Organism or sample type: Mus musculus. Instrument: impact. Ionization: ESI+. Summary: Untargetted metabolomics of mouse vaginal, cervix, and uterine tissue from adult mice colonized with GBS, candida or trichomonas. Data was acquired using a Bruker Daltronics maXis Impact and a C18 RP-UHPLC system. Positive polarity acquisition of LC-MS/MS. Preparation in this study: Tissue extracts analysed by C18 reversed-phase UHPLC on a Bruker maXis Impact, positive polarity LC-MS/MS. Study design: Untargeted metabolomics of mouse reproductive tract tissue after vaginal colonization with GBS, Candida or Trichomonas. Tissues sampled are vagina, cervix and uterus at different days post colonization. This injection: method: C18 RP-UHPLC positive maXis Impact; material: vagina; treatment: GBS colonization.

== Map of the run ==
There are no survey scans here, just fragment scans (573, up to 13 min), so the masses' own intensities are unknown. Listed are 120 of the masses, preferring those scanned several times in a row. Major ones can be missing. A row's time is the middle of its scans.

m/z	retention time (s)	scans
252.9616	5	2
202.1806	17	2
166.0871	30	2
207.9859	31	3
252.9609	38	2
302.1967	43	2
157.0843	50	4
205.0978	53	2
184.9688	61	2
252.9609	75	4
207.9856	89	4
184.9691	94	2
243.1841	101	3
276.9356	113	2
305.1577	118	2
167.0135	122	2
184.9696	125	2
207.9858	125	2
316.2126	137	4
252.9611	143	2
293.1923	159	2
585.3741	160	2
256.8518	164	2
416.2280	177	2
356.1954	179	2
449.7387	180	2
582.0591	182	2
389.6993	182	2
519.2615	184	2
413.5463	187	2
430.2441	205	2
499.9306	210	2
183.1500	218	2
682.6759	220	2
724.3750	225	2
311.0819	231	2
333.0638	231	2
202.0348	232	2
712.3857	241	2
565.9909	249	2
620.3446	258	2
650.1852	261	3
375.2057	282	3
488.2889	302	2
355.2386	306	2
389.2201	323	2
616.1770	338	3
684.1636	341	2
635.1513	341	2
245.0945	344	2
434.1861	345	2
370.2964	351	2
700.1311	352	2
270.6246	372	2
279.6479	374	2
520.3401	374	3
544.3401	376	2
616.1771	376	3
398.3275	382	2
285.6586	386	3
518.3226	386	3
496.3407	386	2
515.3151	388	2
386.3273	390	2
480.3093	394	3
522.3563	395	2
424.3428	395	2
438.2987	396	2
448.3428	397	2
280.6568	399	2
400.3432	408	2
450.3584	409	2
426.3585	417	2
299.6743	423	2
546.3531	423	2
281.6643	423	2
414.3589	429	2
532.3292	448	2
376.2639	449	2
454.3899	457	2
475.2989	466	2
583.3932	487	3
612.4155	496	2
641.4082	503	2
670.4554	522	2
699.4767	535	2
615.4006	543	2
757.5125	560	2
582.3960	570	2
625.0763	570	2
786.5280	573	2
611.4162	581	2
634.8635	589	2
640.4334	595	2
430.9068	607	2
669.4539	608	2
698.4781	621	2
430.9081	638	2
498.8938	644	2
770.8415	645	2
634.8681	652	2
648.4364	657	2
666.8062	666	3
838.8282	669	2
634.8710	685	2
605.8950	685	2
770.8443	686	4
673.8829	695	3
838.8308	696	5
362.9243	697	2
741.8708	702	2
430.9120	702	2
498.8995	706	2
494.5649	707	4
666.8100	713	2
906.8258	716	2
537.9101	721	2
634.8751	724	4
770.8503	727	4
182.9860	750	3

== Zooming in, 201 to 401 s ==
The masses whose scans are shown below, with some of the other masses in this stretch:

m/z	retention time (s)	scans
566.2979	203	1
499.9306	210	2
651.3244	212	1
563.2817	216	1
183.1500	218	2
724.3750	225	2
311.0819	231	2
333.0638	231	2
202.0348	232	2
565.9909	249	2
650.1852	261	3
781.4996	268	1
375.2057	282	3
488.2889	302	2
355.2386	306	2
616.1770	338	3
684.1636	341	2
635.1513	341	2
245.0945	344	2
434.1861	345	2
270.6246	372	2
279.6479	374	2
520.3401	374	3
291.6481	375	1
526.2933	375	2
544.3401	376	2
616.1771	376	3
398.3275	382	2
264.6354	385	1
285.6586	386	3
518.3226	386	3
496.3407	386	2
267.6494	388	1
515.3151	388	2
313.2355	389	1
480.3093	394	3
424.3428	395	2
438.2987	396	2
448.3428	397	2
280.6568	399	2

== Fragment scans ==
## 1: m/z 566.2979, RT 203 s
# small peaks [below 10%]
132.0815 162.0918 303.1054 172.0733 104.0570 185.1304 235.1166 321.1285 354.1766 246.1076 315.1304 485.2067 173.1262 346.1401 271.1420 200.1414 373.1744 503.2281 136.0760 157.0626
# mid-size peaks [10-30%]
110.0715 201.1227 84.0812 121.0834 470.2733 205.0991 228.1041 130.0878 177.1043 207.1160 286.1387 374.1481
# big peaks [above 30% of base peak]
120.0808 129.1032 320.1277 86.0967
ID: Fragments with one fitting formula: 132.0815 C9H10N+, 130.0878 C6H12NO2+, 129.1032 C6H13N2O+, 120.0808 C8H10N+, 86.0967 C5H12N+, 84.0812 C5H10N+. Possible markers: 120.0808 (phenylalanine immonium), 86.0967 (leucine or isoleucine immonium), 84.0812 (lysine or pipecolate immonium). No formula scored well. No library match.

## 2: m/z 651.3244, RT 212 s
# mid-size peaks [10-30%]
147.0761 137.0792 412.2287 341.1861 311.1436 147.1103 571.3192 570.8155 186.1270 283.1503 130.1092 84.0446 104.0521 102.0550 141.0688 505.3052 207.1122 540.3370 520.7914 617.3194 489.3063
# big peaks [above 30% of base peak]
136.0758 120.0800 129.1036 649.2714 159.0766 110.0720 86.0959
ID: Fragments with one fitting formula: 159.0766 C6H11N2O3+, 147.0761 C5H11N2O3+, 129.1036 C6H13N2O+, 102.0550 C4H8NO2+, 86.0959 C5H12N+, 84.0446 C4H6NO+. Possible markers: 86.0959 (leucine or isoleucine immonium). No formula scored well. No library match.

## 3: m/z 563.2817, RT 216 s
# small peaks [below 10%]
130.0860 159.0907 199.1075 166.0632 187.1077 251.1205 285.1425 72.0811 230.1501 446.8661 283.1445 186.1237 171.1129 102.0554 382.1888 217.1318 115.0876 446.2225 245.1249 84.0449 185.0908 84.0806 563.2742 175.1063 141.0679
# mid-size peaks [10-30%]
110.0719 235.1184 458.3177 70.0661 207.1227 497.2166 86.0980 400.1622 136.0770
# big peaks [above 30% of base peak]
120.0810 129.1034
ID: Fragments with one fitting formula: 136.0770 C8H10NO+, 129.1034 C6H13N2O+, 120.0810 C8H10N+, 115.0876 C5H11N2O+, 102.0554 C4H8NO2+, 84.0806 C5H10N+, 84.0449 C4H6NO+, 72.0811 C4H10N+, 70.0661 C4H8N+. Possible markers: 120.0810 (phenylalanine immonium), 70.0661 (proline immonium). No formula scored well. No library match.

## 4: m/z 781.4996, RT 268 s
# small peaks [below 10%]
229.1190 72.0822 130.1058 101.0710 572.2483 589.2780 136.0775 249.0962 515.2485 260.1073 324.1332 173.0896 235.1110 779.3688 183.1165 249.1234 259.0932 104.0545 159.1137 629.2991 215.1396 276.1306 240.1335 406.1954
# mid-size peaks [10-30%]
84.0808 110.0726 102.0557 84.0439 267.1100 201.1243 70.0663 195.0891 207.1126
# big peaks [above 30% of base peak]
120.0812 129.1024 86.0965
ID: Fragments with one fitting formula: 120.0812 C8H10N+, 102.0557 C4H8NO2+, 101.0710 C4H9N2O+, 86.0965 C5H12N+, 84.0808 C5H10N+, 70.0663 C4H8N+. Possible markers: 120.0812 (phenylalanine immonium), 86.0965 (leucine or isoleucine immonium), 84.0808 (lysine or pipecolate immonium). No formula scored well. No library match.

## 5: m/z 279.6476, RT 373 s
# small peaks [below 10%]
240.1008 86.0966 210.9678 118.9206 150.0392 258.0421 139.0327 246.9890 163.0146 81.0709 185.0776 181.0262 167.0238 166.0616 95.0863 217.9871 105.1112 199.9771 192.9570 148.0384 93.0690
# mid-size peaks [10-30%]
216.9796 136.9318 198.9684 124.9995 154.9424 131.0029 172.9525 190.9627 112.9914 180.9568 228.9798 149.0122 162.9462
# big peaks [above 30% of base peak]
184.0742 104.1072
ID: No formula scored well. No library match.

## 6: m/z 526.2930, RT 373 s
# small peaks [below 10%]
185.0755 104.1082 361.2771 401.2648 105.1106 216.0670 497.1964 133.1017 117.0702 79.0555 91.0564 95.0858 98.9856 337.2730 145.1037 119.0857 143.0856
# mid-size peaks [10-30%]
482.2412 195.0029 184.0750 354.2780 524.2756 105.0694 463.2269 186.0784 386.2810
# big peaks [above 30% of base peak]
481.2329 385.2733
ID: The ion is C27H45NO7P+. This scan alone may not settle the call.

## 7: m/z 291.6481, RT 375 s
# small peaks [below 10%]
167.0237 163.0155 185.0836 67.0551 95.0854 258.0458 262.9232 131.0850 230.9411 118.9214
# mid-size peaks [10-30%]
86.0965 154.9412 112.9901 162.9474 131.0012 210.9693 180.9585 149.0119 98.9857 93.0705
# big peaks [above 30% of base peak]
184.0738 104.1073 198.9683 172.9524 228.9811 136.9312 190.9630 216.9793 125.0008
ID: Fragments with one fitting formula: 86.0965 C5H12N+, 67.0551 C5H7+. No formula scored well. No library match.

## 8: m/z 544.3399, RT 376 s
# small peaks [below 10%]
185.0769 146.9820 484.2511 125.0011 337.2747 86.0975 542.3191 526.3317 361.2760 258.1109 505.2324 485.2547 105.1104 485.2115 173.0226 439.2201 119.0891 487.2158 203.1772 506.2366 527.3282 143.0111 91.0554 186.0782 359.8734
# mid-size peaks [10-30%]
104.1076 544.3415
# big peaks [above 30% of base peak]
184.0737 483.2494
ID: Likely the lipid LPC 20:4 (C28H50NO7P, [M+H]+).
Fragment ions: 544.3415 = C28H51NO7P+ precursor; 337.2747 = C21H37O3+; 184.0737 = C5H15NO4P+; 125.0011 = C2H6O4P+; 104.1076 = C5H14NO+

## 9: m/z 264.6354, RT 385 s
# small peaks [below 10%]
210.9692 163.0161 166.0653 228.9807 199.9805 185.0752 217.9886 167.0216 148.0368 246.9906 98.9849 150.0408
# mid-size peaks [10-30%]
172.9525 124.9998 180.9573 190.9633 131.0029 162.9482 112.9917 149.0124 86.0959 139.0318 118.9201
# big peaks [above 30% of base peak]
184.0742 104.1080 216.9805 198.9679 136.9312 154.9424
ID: Likely inorganic or metal-containing ion. This scan alone may not settle the call.

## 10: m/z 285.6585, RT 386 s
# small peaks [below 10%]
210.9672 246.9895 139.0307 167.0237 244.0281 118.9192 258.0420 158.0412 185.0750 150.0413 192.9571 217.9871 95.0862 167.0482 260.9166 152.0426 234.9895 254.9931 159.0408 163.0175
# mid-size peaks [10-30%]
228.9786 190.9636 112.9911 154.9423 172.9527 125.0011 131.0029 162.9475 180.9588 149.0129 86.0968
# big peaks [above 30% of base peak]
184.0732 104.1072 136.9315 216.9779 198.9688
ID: Likely inorganic or metal-containing ion. This scan alone may not settle the call.

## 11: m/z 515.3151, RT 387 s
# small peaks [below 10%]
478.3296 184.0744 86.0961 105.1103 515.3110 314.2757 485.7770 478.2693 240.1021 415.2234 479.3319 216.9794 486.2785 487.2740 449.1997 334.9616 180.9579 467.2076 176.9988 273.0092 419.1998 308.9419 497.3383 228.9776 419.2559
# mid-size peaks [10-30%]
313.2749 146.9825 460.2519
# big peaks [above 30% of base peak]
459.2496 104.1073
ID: Fragments with one fitting formula: 104.1073 C5H14NO+, 86.0961 C5H12N+. Possible markers: 104.1073 (choline). No formula scored well. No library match.

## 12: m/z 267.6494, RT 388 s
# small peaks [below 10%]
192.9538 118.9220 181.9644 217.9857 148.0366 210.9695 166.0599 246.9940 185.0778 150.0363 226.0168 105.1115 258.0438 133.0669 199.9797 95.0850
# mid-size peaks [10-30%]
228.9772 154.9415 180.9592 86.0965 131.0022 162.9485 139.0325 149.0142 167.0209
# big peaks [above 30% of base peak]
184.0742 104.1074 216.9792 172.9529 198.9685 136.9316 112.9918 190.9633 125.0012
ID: No formula scored well. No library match.

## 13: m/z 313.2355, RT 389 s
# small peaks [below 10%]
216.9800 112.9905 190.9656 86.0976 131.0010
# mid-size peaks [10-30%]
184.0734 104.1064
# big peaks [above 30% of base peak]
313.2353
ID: Fragments with one fitting formula: 104.1064 C5H14NO+, 86.0976 C5H12N+. Possible markers: 104.1064 (choline). No formula scored well. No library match.

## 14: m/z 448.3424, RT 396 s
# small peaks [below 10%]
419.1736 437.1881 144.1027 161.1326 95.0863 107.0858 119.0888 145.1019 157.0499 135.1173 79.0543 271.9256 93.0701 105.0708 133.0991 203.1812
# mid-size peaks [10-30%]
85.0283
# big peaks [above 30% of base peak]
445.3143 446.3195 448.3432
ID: Ion formula probably C27H46NO4+.

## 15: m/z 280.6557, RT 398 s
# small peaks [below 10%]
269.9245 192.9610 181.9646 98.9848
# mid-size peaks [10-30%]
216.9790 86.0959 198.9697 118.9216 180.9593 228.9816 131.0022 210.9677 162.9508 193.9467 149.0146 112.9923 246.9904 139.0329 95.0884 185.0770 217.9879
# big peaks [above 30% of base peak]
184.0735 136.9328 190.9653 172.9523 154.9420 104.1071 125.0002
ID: Likely inorganic or metal-containing ion. This scan alone may not settle the call.

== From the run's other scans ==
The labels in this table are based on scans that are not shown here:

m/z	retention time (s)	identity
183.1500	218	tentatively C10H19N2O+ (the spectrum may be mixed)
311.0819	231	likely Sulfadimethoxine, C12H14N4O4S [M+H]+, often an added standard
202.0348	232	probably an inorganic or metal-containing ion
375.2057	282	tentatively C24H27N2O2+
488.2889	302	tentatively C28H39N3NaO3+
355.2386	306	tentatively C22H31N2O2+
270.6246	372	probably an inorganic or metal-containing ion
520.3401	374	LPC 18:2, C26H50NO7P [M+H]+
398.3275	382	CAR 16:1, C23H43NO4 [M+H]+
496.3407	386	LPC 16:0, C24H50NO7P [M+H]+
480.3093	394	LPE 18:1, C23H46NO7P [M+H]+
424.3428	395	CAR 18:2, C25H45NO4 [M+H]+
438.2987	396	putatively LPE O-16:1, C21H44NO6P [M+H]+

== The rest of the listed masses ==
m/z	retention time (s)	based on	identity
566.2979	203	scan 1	unknown
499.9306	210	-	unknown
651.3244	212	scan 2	unknown
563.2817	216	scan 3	unknown
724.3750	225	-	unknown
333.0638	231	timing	probably [M+Na]+ of the molecule that gives 311.0819 (likely Sulfadimethoxine), often an added standard
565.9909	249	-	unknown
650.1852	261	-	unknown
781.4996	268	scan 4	unknown
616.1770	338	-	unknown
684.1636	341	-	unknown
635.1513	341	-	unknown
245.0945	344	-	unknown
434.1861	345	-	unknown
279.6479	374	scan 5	unknown
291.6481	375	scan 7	unknown
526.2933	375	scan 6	probably C27H45NO7P+
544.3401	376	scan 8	likely LPC 20:4, C28H50NO7P [M+H]+
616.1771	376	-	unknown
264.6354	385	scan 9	probably an inorganic or metal-containing ion
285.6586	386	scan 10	probably an inorganic or metal-containing ion
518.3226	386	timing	probably [M+Na]+ of the molecule that gives 496.3407 (LPC 16:0)
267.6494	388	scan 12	unknown
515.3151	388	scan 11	unknown
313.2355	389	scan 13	unknown
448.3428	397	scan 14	tentatively C27H46NO4+
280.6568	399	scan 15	probably an inorganic or metal-containing ion

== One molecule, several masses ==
- At 231 s, 2 masses probably come from one molecule, likely Sulfadimethoxine (C12H14N4O4S), often an added standard: 311.0819 [M+H]+ and 333.0638 [M+Na]+.
- At 386 s, 2 masses probably come from one molecule, LPC 16:0 (C24H50NO7P): 496.3407 [M+H]+ and 518.3226 [M+Na]+.